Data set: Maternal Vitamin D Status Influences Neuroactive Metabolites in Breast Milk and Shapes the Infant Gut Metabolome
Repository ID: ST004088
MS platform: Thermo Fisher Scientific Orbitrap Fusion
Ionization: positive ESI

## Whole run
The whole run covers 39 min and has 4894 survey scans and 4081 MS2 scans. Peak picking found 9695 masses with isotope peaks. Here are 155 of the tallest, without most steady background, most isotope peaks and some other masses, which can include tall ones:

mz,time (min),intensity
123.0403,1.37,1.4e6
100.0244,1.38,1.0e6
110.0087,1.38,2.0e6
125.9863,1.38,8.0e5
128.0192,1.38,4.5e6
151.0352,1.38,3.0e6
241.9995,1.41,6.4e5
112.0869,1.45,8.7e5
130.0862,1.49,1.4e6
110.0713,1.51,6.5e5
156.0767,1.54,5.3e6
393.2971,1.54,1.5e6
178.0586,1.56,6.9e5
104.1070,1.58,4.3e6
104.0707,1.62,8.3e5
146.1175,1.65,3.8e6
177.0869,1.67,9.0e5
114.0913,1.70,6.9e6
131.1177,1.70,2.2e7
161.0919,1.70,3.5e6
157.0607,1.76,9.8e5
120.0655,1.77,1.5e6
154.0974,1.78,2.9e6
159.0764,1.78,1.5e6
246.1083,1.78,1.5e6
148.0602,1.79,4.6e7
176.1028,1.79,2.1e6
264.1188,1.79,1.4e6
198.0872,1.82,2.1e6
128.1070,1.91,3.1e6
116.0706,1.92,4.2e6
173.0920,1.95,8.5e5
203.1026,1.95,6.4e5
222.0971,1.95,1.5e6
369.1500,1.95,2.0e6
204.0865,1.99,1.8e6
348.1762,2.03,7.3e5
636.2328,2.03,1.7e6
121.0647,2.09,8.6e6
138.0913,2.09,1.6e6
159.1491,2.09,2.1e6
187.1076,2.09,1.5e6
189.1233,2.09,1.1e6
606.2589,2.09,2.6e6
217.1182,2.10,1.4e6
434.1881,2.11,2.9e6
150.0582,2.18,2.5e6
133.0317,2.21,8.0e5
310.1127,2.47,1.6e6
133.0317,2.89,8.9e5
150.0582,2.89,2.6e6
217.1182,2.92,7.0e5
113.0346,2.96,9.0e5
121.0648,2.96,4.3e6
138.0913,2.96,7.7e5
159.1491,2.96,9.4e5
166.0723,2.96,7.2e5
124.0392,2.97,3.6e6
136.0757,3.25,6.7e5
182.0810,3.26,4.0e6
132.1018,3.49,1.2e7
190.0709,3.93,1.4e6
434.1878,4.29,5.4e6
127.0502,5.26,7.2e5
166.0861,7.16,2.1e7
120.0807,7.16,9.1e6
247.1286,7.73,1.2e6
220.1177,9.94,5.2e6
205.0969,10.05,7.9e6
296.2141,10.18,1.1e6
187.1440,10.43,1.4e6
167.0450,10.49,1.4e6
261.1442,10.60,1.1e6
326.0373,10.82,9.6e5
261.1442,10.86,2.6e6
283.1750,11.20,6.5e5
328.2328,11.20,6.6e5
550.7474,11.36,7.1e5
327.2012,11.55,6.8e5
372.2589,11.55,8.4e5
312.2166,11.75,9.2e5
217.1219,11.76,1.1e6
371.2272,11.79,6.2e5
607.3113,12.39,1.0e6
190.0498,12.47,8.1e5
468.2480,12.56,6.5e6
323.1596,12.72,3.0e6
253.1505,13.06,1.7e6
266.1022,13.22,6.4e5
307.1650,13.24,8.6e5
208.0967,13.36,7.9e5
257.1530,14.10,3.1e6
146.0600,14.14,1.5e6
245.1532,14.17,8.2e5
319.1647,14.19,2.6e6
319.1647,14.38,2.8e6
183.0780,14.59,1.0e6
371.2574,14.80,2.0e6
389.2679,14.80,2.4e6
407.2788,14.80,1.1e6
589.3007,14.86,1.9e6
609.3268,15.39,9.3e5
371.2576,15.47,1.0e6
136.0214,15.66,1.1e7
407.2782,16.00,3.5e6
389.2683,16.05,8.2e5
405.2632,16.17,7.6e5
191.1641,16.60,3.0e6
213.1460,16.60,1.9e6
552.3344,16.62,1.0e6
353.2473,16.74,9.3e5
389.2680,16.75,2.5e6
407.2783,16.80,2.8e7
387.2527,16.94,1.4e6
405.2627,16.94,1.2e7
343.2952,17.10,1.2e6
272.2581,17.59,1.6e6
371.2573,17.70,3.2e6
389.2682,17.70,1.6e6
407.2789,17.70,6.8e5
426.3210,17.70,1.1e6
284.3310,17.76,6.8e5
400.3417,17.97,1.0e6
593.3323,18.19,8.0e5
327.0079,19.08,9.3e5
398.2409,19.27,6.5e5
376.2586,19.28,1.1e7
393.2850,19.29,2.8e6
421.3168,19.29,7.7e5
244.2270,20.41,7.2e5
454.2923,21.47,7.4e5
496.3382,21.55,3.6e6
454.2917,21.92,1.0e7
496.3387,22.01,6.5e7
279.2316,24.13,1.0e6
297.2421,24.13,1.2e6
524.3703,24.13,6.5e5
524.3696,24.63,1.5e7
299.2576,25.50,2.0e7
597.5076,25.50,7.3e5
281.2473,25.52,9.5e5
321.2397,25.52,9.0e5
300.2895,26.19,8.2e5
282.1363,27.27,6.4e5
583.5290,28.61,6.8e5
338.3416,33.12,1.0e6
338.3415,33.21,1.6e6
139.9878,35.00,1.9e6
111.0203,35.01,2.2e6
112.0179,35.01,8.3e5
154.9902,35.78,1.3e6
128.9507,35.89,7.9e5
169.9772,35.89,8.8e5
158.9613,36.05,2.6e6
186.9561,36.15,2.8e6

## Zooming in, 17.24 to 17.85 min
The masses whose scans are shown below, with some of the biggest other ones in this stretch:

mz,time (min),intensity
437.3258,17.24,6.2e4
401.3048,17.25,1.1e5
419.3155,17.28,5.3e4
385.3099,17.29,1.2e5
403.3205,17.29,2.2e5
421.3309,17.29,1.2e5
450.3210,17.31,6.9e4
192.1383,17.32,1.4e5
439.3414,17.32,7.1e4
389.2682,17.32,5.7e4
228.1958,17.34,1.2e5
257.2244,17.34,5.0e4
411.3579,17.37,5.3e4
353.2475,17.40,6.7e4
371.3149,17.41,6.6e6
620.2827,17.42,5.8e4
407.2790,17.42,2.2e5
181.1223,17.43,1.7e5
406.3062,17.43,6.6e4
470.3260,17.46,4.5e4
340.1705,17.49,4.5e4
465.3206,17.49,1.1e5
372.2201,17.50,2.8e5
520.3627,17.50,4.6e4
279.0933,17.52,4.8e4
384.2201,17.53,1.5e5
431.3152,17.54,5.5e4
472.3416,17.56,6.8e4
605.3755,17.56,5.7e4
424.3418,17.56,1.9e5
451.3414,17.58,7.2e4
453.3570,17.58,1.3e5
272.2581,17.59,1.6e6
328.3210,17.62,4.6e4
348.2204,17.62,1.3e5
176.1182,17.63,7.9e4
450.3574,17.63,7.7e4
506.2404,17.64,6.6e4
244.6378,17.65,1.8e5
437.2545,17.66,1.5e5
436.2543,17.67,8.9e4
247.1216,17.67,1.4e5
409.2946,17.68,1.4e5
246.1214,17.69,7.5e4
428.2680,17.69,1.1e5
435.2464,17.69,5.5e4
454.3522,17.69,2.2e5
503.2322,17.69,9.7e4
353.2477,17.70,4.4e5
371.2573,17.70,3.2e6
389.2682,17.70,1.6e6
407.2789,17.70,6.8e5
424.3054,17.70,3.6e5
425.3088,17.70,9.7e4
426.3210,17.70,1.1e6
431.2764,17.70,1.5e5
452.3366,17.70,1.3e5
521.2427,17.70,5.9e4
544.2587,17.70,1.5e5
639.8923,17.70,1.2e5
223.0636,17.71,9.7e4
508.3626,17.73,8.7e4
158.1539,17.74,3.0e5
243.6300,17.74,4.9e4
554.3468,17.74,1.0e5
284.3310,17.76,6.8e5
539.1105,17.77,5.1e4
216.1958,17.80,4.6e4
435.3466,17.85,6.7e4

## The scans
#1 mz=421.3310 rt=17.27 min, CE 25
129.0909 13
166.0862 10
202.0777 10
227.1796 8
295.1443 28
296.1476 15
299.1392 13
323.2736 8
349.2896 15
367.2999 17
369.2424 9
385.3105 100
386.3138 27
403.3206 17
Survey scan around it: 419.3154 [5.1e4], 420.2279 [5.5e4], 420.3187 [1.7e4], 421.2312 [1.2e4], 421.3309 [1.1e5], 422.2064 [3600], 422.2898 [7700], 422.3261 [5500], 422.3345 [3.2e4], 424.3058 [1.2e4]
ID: Composition C26H45O4+; not identified further. Likely class: Steroids and steroid derivatives.
Peaks:
  m/z 403.3206 C26H43O3+ loss of H2O
  m/z 385.3105 C26H41O2+ loss of 2 H2O
  m/z 367.2999 C26H39O+ loss of 3 H2O
  m/z 349.2896 C26H37+
  m/z 323.2736 C24H35+
  m/z 227.1796 C17H23+
  m/z 129.0909 C7H13O2+

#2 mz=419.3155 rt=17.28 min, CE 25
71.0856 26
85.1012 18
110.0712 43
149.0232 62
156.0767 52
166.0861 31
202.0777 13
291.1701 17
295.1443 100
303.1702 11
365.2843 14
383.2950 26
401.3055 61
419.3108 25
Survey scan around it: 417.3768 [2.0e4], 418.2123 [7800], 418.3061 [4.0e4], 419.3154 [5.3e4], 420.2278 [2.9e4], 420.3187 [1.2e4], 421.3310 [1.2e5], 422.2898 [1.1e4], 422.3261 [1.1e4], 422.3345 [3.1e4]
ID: Best ion formula, uncertain: C26H43O4+. Another ion of the same compound would help confirm this.

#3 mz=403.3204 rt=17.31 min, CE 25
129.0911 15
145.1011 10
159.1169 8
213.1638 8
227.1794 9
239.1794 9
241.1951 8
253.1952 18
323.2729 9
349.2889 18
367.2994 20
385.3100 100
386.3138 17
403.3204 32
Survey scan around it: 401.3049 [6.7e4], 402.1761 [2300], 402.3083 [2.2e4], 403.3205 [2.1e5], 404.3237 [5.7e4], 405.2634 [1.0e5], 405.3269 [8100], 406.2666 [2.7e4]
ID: Comes out with scan 1, and together they fit one molecule, C26H44O4, as [M+H]+ there and [M+H-H2O]+ here. So this ion is probably C26H43O3+.
Peaks:
  m/z 403.3204 C26H43O3+ (precursor)
  m/z 385.3100 C26H41O2+ loss of H2O
  m/z 367.2994 C26H39O+ loss of 2 H2O
  m/z 349.2889 C26H37+ loss of 3 H2O
  m/z 323.2729 C24H35+
  m/z 241.1951 C18H25+
  m/z 227.1794 C17H23+
  m/z 213.1638 C16H21+
  m/z 159.1169 C12H15+
  m/z 145.1011 C11H13+
  m/z 129.0911 C7H13O2+

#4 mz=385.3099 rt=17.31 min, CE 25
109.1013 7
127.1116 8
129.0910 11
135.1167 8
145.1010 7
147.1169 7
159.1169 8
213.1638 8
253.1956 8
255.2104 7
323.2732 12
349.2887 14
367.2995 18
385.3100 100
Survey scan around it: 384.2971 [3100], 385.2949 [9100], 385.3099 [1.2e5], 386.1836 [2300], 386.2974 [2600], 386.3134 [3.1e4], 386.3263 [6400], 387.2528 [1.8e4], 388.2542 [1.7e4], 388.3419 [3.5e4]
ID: Elutes with scan 1, and the two masses fit one molecule, C26H44O4, as [M+H]+ there and [M+H-2H2O]+ here. So this ion is probably C26H41O2+.
Peaks:
  m/z 385.3100 C26H41O2+ (precursor)
  m/z 367.2995 C26H39O+ loss of H2O
  m/z 349.2887 C26H37+ loss of 2 H2O
  m/z 323.2732 C24H35+ loss of C2H6O2
  m/z 255.2104 C19H27+
  m/z 253.1956 C19H25+
  m/z 213.1638 C16H21+
  m/z 159.1169 C12H15+
  m/z 147.1169 C11H15+
  m/z 145.1010 C11H13+
  m/z 135.1167 C10H15+
  m/z 129.0910 C7H13O2+
  m/z 127.1116 C8H15O+
  m/z 109.1013 C8H13+

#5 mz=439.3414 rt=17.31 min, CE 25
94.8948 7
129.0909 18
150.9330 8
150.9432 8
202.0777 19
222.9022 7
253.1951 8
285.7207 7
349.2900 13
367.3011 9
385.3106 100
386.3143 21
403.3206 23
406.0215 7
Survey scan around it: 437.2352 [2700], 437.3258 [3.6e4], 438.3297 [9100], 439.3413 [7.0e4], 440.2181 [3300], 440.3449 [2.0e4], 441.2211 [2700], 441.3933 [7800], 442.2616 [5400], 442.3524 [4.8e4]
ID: Best ion formula, uncertain: C26H47O5+. Another ion of the same compound would help confirm this.
Peaks:
  m/z 403.3206 C26H43O3+ loss of 2 H2O
  m/z 385.3106 C26H41O2+ loss of 3 H2O
  m/z 349.2900 C26H37+
  m/z 129.0909 C7H13O2+

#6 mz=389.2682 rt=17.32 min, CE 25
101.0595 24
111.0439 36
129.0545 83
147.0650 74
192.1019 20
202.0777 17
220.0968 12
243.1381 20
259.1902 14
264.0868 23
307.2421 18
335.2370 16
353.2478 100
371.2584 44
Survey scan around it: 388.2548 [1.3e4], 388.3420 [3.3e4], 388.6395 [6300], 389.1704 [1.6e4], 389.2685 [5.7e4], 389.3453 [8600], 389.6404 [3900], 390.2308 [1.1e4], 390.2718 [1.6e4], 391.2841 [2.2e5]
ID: Composition C24H37O4+; not identified further. Likely class: Steroids and steroid derivatives.
Peaks:
  m/z 371.2584 C24H35O3+ loss of H2O
  m/z 353.2478 C24H33O2+ loss of 2 H2O
  m/z 335.2370 C24H31O+ loss of 3 H2O
  m/z 307.2421 C23H31+
  m/z 259.1902 C14H27O4+
  m/z 243.1381 C16H19O2+
  m/z 147.0650 C6H11O4+
  m/z 129.0545 C6H9O3+
  m/z 111.0439 C6H7O2+
  m/z 101.0595 C5H9O2+

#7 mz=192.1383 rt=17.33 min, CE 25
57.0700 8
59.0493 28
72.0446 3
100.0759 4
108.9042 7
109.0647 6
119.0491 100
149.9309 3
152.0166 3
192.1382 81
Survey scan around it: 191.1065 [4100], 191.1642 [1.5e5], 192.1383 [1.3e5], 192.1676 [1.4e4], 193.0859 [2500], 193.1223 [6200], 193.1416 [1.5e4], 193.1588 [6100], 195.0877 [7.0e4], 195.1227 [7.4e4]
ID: Composition C12H18NO+; not identified further.
Peaks:
  m/z 192.1382 C12H18NO+ (precursor)
  m/z 119.0491 C8H7O+ loss of C4H11N
  m/z 109.0647 C7H9O+ loss of C5H9N
  m/z 59.0493 C3H7O+
  m/z 57.0700 C4H9+

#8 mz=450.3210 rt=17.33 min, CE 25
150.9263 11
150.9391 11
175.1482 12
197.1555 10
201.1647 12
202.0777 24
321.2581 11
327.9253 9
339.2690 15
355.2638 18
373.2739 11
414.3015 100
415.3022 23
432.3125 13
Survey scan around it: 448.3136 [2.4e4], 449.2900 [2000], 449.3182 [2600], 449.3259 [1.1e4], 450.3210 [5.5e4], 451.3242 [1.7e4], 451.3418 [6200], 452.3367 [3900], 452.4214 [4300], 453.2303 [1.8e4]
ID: Ion C26H44NO5+, likely [M+H]+ of C26H43NO5; structure open. Likely class: Steroids and steroid derivatives.
Peaks:
  m/z 414.3015 C26H40NO3+ loss of 2 H2O
  m/z 373.2739 C24H37O3+ loss of C2H7NO2
  m/z 355.2638 C24H35O2+
  m/z 339.2690 C24H35O+
  m/z 321.2581 C24H33+
  m/z 201.1647 C15H21+
  m/z 175.1482 C13H19+

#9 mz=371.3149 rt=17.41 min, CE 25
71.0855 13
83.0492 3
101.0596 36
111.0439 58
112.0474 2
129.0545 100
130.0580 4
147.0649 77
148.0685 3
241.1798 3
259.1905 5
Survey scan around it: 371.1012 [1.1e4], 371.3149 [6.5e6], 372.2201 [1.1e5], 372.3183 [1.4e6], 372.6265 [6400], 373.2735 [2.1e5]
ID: Putatively Di(2-ethylhexyl) adipate (C22H42O4, [M+H]+): C(CC)CC(CC)COC(=O)CCCCC(=O)OCC(CC)CCCC. Class: Lipids and lipid-like molecules > Fatty Acyls.
Peaks:
  m/z 259.1905 C14H27O4+ from *OC(=O)CCCCC(=O)OCC(CC)CCCC
  m/z 241.1798 C14H25O3+ from *C(=O)CCCCC(=O)OCC(CC)CCCC
  m/z 147.0649 C6H11O4+
  m/z 129.0545 C6H9O3+
  m/z 111.0439 C6H7O2+
  m/z 101.0596 C5H9O2+
  m/z 83.0492 C5H7O+
  m/z 71.0855 C5H11+

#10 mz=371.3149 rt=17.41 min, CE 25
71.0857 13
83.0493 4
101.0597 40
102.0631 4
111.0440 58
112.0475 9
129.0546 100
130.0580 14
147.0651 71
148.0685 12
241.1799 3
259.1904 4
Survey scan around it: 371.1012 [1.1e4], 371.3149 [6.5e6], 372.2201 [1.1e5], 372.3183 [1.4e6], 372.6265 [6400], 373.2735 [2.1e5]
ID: [M+H]+, C22H42O4, C(C)CCC(CC)COC(=O)CCCCC(=O)OCC(CC)CCCC, Di(2-ethylhexyl) adipate [level 2] Regioisomers cannot be ruled out by MS2.
Peaks:
  m/z 259.1904 C14H27O4+ from *OC(=O)CCCCC(=O)OCC(CC)CCCC
  m/z 241.1799 C14H25O3+ from *C(=O)CCCCC(=O)OCC(CC)CCCC
  m/z 147.0651 C6H11O4+
  m/z 129.0546 C6H9O3+
  m/z 111.0440 C6H7O2+
  m/z 101.0597 C5H9O2+
  m/z 83.0493 C5H7O+
  m/z 71.0857 C5H11+

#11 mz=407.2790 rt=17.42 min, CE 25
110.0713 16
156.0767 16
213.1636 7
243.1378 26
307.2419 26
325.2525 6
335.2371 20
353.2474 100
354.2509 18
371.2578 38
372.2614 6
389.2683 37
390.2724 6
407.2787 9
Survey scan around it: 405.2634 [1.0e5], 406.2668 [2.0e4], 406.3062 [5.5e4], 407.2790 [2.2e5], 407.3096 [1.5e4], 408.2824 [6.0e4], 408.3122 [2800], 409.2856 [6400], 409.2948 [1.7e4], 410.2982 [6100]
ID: C24H38O5, [M+H]+: 3-alpha-7-beta-12-keto or an isomer (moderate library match). CC(CCC(=O)O)C1CCC2C3C(O)CC4CC(O)CCC4(C)C3CC(=O)C12C Could also be 7-Ketodeoxycholic acid (CC(CCC(=O)O)C1CCC2C3C(=O)CC4CC(O)CCC4(C)C3CC(O)C12C).
Peaks:
  m/z 407.2787 C24H39O5+ (precursor)
  m/z 389.2683 C24H37O4+ loss of H2O
  m/z 371.2578 C24H35O3+ loss of 2 H2O
  m/z 353.2474 C24H33O2+ loss of 3 H2O
  m/z 335.2371 C24H31O+
  m/z 325.2525 C23H33O+
  m/z 307.2419 C23H31+
  m/z 213.1636 C16H21+

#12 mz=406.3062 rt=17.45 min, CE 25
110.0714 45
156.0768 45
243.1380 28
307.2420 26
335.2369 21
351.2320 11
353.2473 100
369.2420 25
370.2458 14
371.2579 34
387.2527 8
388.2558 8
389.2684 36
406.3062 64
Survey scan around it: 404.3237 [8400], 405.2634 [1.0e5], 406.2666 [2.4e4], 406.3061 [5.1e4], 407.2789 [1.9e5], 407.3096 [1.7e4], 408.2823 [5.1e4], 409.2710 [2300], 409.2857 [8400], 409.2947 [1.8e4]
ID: Candidate ion formulas, none certain: C23H40N3O3+ 0.89. If right, neutral C23H39N3O3, [M+H]+. Assuming C23H40N3O3+: assigned ions: 156.0768 C6H10N3O2+, 110.0714 C5H8N3+.

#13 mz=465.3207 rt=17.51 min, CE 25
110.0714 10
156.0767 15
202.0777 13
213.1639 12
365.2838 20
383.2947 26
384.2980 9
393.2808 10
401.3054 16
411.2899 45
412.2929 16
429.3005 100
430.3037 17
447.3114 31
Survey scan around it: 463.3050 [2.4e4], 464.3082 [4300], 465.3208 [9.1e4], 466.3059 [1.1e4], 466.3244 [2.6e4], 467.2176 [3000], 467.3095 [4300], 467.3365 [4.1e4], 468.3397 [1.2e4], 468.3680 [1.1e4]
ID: Composition C27H45O6+; not identified further. Likely class: Steroids and steroid derivatives.
Peaks:
  m/z 447.3114 C27H43O5+ loss of H2O
  m/z 429.3005 C27H41O4+ loss of 2 H2O
  m/z 411.2899 C27H39O3+ loss of 3 H2O
  m/z 401.3054 C26H41O3+ loss of CH2O2 + H2O
  m/z 383.2947 C26H39O2+
  m/z 365.2838 C26H37O+
  m/z 213.1639 C16H21+

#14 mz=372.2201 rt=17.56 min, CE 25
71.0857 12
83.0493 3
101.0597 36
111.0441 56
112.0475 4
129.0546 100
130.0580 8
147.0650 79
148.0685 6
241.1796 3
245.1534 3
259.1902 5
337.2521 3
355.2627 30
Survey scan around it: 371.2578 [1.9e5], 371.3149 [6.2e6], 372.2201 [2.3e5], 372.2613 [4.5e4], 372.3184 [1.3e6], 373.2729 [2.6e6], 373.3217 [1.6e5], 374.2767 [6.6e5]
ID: Candidate ion formulas, none certain: C19H34NO4S+ 0.76. If right, neutral C19H33NO4S, [M+H]+. Assuming C19H34NO4S+: assigned ions: 259.1902 C14H27O4+, 147.0650 C6H11O4+, 129.0546 C6H9O3+, 111.0441 C6H7O2+, 101.0597 C5H9O2+, 71.0857 C5H11+. The spectrum may be mixed.

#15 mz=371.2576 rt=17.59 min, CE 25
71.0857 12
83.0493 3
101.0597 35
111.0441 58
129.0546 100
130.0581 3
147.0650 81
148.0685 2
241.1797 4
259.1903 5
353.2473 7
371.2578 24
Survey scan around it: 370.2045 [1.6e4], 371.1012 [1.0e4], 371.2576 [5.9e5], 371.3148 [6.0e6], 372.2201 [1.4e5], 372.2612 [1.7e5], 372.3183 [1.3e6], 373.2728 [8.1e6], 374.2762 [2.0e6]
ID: Composition C24H35O3+; not identified further. Another ion of the same compound would help confirm this.
Peaks:
  m/z 371.2578 C24H35O3+ (precursor)
  m/z 353.2473 C24H33O2+ loss of H2O
  m/z 129.0546 C6H9O3+
  m/z 111.0441 C6H7O2+
  m/z 101.0597 C5H9O2+
  m/z 71.0857 C5H11+

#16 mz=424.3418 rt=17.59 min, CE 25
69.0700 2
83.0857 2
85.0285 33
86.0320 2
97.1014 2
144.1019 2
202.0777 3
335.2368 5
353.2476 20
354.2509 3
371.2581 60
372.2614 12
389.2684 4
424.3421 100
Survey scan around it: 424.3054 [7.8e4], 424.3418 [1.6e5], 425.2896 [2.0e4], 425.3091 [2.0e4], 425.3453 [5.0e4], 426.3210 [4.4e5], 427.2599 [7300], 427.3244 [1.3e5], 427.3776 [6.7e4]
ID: Best ion formula, uncertain: C25H46NO4+.

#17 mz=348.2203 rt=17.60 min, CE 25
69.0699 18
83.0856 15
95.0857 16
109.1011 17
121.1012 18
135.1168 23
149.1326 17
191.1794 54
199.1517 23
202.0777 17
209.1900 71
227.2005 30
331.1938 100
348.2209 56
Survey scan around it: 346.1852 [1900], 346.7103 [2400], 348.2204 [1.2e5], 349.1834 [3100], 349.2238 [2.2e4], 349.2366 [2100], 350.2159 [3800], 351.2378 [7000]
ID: Ion C17H34NO4S+, likely [M+H]+ of C17H33NO4S; structure open.
Peaks:
  m/z 348.2209 C17H34NO4S+ (precursor)
  m/z 331.1938 C17H31O4S+ loss of NH3
  m/z 227.2005 C14H27O2+
  m/z 209.1900 C14H25O+
  m/z 199.1517 C12H23S+
  m/z 191.1794 C14H23+
  m/z 149.1326 C11H17+
  m/z 135.1168 C10H15+
  m/z 121.1012 C9H13+
  m/z 109.1011 C8H13+
  m/z 95.0857 C7H11+
  m/z 83.0856 C6H11+
  m/z 69.0699 C5H9+
Ranked candidates for C17H33NO4S [M+H]+:
  CCCCCCCCCCCC(CC(=O)O)SCC(N)C(=O)O (in silico), p=16%
  none of these, p=84%

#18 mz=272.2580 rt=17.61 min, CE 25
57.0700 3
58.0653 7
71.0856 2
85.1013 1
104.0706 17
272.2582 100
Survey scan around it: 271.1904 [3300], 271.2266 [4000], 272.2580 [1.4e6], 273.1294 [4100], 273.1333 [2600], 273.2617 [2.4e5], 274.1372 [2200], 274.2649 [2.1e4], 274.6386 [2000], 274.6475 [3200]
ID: Likely 2-(Dodecyldimethylammonio)acetate, CCCCCCCCCCCC[N+](C)(C)CC(=O)[O-] or a close isomer (C16H33NO2, [M+H]+).
Peaks:
  m/z 272.2582 C16H34NO2+ (precursor)
  m/z 104.0706 C4H10NO2+
  m/z 85.1013 C6H13+
  m/z 71.0856 C5H11+
  m/z 58.0653 C3H8N+
  m/z 57.0700 C4H9+

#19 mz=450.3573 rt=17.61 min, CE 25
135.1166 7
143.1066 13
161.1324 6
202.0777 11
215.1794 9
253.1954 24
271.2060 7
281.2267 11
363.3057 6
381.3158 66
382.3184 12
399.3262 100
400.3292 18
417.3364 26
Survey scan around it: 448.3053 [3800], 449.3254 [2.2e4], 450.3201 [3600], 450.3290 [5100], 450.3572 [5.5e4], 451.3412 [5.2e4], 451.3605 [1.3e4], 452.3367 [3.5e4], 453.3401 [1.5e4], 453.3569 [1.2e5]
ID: Best ion formula, uncertain: C27H48NO4+. A better scan would help confirm this.

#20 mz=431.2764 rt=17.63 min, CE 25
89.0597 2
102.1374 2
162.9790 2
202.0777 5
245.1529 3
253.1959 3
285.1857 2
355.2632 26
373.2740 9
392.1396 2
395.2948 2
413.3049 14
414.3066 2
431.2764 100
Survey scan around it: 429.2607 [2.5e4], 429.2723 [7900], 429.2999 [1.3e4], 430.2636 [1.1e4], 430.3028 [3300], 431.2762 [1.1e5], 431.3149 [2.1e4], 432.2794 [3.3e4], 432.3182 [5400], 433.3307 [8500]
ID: Likely cholic acid, CC(CCC(=O)O)C1CCC2C3C(O)CC4CC(O)CCC4(C)C3CC(O)C12C or a close isomer (C24H40O5, [M+Na]+). Likely class: Steroids and steroid derivatives.
Peaks:
  m/z 431.2764 C24H40NaO5+ (precursor)
  m/z 373.2740 C24H37O3+
  m/z 355.2632 C24H35O2+
  m/z 245.1529 C16H21O2+
Ranked candidates for C24H40O5 [M+Na]+:
  cholic acid, CC(CCC(=O)O)C1CCC2C3C(O)CC4CC(O)CCC4(C)C3CC(O)C12C, p=24%
  3alpha,11beta,12beta-Trihydroxy-5beta-cholan-24-oic Acid, CC(CCC(=O)O)C1CCC2C3CCC4CC(O)CCC4(C)C3C(O)C(O)C12C, p=9%
  1,3,12-Trihydroxycholan-24-oic acid, CC(CCC(=O)O)C1CCC2C3CCC4CC(O)CC(O)C4(C)C3CC(O)C12C, p=7%
  3alpha,12alpha,15alpha-Trihydroxy-5beta-cholan-24-oic Acid, CC(CCC(=O)O)C1CC(O)C2C3CCC4CC(O)CCC4(C)C3CC(O)C12C, p=6%
  avicholic acid, CC(CCC(=O)O)C1C(O)CC2C3C(O)CC4CC(O)CCC4(C)C3CCC21C, p=5%
  none of these, p=49%

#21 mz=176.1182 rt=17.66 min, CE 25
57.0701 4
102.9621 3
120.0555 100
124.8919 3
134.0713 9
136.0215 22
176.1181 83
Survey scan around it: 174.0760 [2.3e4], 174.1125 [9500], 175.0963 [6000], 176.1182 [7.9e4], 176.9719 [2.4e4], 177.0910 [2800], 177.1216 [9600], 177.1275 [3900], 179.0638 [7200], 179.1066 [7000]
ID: Composition C10H14N3+; not identified further.
Peaks:
  m/z 176.1181 C10H14N3+ (precursor)
  m/z 134.0713 C7H8N3+ loss of C3H6
  m/z 120.0555 C6H6N3+ loss of C4H8

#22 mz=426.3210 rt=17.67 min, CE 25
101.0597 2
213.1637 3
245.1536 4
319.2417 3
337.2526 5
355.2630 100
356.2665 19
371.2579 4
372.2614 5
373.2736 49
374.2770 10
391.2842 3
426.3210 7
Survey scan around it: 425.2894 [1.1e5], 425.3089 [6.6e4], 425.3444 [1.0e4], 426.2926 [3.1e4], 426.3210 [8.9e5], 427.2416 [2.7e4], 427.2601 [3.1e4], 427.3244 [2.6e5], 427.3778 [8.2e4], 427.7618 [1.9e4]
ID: Elutes with scan 20, and the two masses fit one molecule, C24H40O5, as [M+Na]+ there and [M+NH4]+ here. Putatively cholic acid (C24H40O5, [M+NH4]+): CC(CCC(=O)O)C1CCC2C3C(O)CC4CC(O)CCC4(C)C3CC(O)C12C No standard was run, so an isomer is possible. Belongs to Lipids and lipid-like molecules > Steroids and steroid derivatives.
Peaks:
  m/z 426.3210 C24H44NO5+ (precursor)
  m/z 391.2842 C24H39O4+ loss of H2O + NH3
  m/z 373.2736 C24H37O3+ loss of 2 H2O + NH3
  m/z 355.2630 C24H35O2+
  m/z 337.2526 C24H33O+
  m/z 213.1637 C16H21+

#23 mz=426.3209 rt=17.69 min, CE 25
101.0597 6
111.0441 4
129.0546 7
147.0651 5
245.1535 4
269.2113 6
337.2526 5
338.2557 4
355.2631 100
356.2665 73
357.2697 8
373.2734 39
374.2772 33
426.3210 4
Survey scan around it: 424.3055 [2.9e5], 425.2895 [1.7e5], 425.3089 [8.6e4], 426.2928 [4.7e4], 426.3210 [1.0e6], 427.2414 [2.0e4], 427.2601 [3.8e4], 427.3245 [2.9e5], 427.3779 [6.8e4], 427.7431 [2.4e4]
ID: Elutes with scan 20, and the two masses fit one molecule, C24H40O5, as [M+Na]+ there and [M+NH4]+ here. [M+NH4]+ of C24H40O5: cholic acid, CC(CCC(=O)O)C1CCC2C3C(O)CC4CC(O)CCC4(C)C3CC(O)C12C, or an isomer much like it. Likely class: Steroids and steroid derivatives.
Peaks:
  m/z 426.3210 C24H44NO5+ (precursor)
  m/z 373.2734 C24H37O3+ loss of 2 H2O + NH3
  m/z 355.2631 C24H35O2+
  m/z 337.2526 C24H33O+
  m/z 269.2113 C16H29O3+
  m/z 147.0651 C6H11O4+
  m/z 129.0546 C6H9O3+
  m/z 111.0441 C6H7O2+
  m/z 101.0597 C5H9O2+
Ranked candidates for C24H40O5 [M+NH4]+:
  cholic acid, CC(CCC(=O)O)C1CCC2C3C(O)CC4CC(O)CCC4(C)C3CC(O)C12C, p=44%
  Muricholic acid, CC(CCC(=O)O)C1CCC2C3C(O)C(O)C4CC(O)CCC4(C)C3CCC12C, p=10%
  CC(CCC(=O)O)C1C(O)CC2C3C(O)CC4CCCCC4(C)C3CC(O)C21C, p=7%
  CC(CCC(=O)O)C1CC(O)C2C3CCC4CC(O)CCC4(C)C3C(O)CC12C, p=5%
  1,3,12-Trihydroxycholan-24-oic acid, CC(CCC(=O)O)C1CCC2C3CCC4CC(O)CC(O)C4(C)C3CC(O)C12C, p=4%
  none of these, p=30%

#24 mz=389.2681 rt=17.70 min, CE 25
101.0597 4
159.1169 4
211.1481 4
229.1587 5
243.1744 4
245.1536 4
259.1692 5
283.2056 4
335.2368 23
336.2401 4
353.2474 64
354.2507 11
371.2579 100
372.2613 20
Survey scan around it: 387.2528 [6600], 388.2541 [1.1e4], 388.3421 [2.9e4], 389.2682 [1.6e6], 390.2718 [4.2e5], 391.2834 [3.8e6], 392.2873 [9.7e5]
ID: Composition C24H37O4+; not identified further. Likely class: Steroids and steroid derivatives.
Peaks:
  m/z 371.2579 C24H35O3+ loss of H2O
  m/z 353.2474 C24H33O2+ loss of 2 H2O
  m/z 335.2368 C24H31O+ loss of 3 H2O
  m/z 259.1692 C17H23O2+
  m/z 229.1587 C16H21O+
  m/z 211.1481 C16H19+
  m/z 159.1169 C12H15+

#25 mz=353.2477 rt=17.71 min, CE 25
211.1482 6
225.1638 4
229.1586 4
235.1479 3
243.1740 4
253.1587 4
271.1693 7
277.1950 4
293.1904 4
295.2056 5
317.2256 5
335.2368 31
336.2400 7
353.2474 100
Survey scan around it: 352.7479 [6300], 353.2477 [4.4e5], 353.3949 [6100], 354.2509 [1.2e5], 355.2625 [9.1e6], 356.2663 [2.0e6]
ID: Appears at about the same time as scan 24, and the two masses fit one molecule, C24H36O4, as [M+H]+ there and [M+H-2H2O]+ here. That would make the ion C24H33O2+.
Peaks:
  m/z 353.2474 C24H33O2+ (precursor)
  m/z 335.2368 C24H31O+ loss of H2O
  m/z 317.2256 C24H29+ loss of 2 H2O
  m/z 295.2056 C21H27O+ loss of C3H6O
  m/z 293.1904 C21H25O+ loss of C3H8O
  m/z 277.1950 C21H25+ loss of C3H8O2
  m/z 271.1693 C18H23O2+ loss of C6H10
  m/z 253.1587 C18H21O+
  m/z 243.1740 C17H23O+
  m/z 235.1479 C18H19+
  m/z 229.1586 C16H21O+
  m/z 225.1638 C17H21+
  m/z 211.1482 C16H19+

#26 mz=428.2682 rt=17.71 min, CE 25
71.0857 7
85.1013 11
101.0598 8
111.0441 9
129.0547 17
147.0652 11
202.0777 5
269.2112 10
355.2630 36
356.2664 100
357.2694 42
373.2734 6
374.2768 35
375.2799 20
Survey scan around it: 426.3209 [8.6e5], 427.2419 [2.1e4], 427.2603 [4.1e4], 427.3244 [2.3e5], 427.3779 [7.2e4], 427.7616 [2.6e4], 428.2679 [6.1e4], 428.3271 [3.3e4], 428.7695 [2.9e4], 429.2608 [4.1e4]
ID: Low-mass fragments fit 147.0652 C6H11O4+, 129.0547 C6H9O3+, 111.0441 C6H7O2+, 101.0598 C5H9O2+, 85.1013 C6H13+, 71.0857 C5H11+. The spectrum may be mixed.

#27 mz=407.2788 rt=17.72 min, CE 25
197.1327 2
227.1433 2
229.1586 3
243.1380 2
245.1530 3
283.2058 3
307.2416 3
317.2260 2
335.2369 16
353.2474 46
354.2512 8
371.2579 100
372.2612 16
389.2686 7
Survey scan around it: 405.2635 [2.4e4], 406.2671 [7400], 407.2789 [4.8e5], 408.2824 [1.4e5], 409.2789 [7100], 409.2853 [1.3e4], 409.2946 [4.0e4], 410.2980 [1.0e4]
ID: Composition C24H39O5+; not identified further. Likely class: Steroids and steroid derivatives.
Peaks:
  m/z 389.2686 C24H37O4+ loss of H2O
  m/z 371.2579 C24H35O3+ loss of 2 H2O
  m/z 353.2474 C24H33O2+ loss of 3 H2O
  m/z 335.2369 C24H31O+

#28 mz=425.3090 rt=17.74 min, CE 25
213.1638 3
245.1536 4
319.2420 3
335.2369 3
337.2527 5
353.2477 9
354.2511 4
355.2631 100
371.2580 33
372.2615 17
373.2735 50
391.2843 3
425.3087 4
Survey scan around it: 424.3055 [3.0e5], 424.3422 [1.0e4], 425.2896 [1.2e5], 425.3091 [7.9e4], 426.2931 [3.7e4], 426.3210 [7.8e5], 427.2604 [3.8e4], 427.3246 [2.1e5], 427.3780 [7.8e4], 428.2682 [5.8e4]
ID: Composition C24H42NO5+; not identified further. What was isolated is the M+1 isotope of that ion. The spectrum may be mixed.

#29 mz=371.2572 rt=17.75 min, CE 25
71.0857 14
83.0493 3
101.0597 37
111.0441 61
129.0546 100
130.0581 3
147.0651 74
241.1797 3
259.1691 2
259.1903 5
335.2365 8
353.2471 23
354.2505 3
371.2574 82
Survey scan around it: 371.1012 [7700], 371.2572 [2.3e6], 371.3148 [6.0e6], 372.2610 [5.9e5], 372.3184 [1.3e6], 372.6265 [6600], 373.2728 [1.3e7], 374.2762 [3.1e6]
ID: Appears at about the same time as scan 24, and the two masses fit one molecule, C24H36O4, as [M+H]+ there and [M+H-H2O]+ here. The ion is then C24H35O3+.
Peaks:
  m/z 371.2574 C24H35O3+ (precursor)
  m/z 353.2471 C24H33O2+ loss of H2O
  m/z 335.2365 C24H31O+ loss of 2 H2O
  m/z 129.0546 C6H9O3+
  m/z 111.0441 C6H7O2+
  m/z 101.0597 C5H9O2+
  m/z 71.0857 C5H11+

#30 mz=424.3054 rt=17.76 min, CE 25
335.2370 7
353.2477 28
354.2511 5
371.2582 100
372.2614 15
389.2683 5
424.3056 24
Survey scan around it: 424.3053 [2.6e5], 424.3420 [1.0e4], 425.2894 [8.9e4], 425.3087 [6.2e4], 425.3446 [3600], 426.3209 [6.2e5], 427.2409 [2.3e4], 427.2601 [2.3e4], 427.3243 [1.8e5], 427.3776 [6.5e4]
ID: Comes out with scan 27, and together they fit one molecule, C24H38O5, as [M+H]+ there and [M+NH4]+ here. [M+NH4]+ of C24H38O5; best candidate, uncertain: 7-Ketodeoxycholic acid, CC(CCC(=O)O)C1CCC2C3C(=O)CC4CC(O)CCC4(C)C3CC(O)C12C. Likely class: Steroids and steroid derivatives.
Peaks:
  m/z 424.3056 C24H42NO5+ (precursor)
  m/z 389.2683 C24H37O4+ loss of H2O + NH3
  m/z 371.2582 C24H35O3+ loss of 2 H2O + NH3
  m/z 353.2477 C24H33O2+
  m/z 335.2370 C24H31O+
Ranked candidates for C24H38O5 [M+NH4]+:
  7-Ketodeoxycholic acid, CC(CCC(=O)O)C1CCC2C3C(=O)CC4CC(O)CCC4(C)C3CC(O)C12C, p=56%
  CC(CCC(=O)O)C1CCC2C3C(O)CC4CC(O)CCC4(C)C3C(=O)CC12C, p=4%
  none of these, p=40%

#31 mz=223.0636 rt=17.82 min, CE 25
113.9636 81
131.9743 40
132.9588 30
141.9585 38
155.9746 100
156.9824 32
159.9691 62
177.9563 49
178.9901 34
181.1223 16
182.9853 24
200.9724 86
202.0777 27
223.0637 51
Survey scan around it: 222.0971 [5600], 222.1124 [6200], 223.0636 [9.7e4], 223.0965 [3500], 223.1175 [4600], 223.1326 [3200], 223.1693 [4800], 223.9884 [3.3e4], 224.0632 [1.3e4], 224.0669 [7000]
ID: Likely inorganic or metal-containing ion. A better scan would help confirm this.

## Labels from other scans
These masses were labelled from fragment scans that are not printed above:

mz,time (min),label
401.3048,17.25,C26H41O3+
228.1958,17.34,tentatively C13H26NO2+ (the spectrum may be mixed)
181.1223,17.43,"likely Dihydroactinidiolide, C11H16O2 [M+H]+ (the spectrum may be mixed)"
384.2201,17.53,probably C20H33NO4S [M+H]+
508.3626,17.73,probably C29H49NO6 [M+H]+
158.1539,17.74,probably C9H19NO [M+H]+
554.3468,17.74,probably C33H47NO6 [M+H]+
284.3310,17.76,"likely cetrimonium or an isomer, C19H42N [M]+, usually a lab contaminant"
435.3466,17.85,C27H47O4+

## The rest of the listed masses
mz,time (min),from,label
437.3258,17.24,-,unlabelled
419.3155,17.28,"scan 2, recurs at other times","tentatively C26H43O4+ (perhaps background, or a peak's tail)"
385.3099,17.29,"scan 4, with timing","C26H41O2+, probably an in-source fragment of the molecule that gives 439.3414 (tentatively C26H46O5)"
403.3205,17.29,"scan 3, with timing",probably [M+H-2H2O]+ of the molecule that gives 439.3414 (tentatively C26H46O5)
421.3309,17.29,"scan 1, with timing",probably [M+H-H2O]+ of the molecule that gives 439.3414 (tentatively C26H46O5)
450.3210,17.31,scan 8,probably C26H43NO5 [M+H]+
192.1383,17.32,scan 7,C12H18NO+
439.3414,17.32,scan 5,"tentatively C26H47O5+, which with 421.3309, 403.3205 and 385.3099 fits [M+H]+ of C26H46O5"
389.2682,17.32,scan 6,C24H37O4+
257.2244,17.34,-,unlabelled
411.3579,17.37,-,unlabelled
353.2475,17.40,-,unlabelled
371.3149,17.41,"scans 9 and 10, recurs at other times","putatively Di(2-ethylhexyl) adipate, C22H42O4 [M+H]+, usually a lab contaminant (perhaps background, or a peak's tail)"
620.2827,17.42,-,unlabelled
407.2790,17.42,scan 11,"tentatively 3-alpha-7-beta-12-keto or an isomer, C24H38O5 [M+H]+"
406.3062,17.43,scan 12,unlabelled
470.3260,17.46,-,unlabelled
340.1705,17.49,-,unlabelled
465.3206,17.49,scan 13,C27H45O6+
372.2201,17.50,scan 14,unlabelled
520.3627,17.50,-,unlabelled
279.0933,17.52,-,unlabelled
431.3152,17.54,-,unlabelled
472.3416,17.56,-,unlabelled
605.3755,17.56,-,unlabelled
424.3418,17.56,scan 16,tentatively C25H46NO4+
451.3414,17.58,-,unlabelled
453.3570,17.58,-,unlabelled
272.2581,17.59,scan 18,"likely 2-(Dodecyldimethylammonio)acetate or an isomer, C16H33NO2 [M+H]+, usually a lab contaminant"
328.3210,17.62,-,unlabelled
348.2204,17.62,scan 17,probably C17H33NO4S [M+H]+
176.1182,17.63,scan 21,C10H14N3+
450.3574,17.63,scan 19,tentatively C27H48NO4+
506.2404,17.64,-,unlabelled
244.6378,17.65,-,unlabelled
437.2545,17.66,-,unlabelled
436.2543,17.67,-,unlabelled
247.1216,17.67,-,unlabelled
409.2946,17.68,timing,probably [M+H]+ of the molecule that gives 426.3210 (putatively cholic acid)
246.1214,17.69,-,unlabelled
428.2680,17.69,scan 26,unlabelled
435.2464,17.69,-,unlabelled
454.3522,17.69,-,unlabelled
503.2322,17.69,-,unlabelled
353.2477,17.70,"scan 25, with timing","C24H33O2+, probably an in-source fragment of the molecule that gives 424.3054 (tentatively 7-Ketodeoxycholic acid)"
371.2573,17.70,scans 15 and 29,probably C24H35O3+
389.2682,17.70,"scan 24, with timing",probably [M+H-H2O]+ of the molecule that gives 424.3054 (tentatively 7-Ketodeoxycholic acid)
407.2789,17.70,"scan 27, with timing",probably [M+H]+ of the molecule that gives 424.3054 (tentatively 7-Ketodeoxycholic acid)
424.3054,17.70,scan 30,"tentatively 7-Ketodeoxycholic acid, C24H38O5 [M+NH4]+"
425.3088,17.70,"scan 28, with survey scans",probably an isotope peak of 424.3054
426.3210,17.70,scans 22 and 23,"putatively cholic acid, C24H40O5 [M+NH4]+"
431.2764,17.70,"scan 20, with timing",probably [M+Na]+ of the molecule that gives 426.3210 (putatively cholic acid)
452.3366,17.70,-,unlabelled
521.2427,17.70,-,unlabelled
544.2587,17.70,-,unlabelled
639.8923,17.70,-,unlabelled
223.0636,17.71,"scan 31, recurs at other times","probably an inorganic or metal-containing ion (perhaps background, or a peak's tail)"
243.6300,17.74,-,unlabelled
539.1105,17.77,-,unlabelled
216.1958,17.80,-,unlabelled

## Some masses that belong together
- At 17.32 min, 4 masses probably come from one molecule, C26H46O5: 439.3414 [M+H]+, 421.3309 [M+H-H2O]+, 403.3205 [M+H-2H2O]+ and 385.3099 fragment.
- At 17.70 min, 3 masses probably come from one molecule, putatively cholic acid (C24H40O5): 426.3210 [M+NH4]+, 409.2946 [M+H]+ and 431.2764 [M+Na]+.
- At 17.70 min, 4 masses probably come from one molecule, tentatively 7-Ketodeoxycholic acid (C24H38O5): 424.3054 [M+NH4]+, 407.2789 [M+H]+, 389.2682 [M+H-H2O]+ and 353.2477 fragment.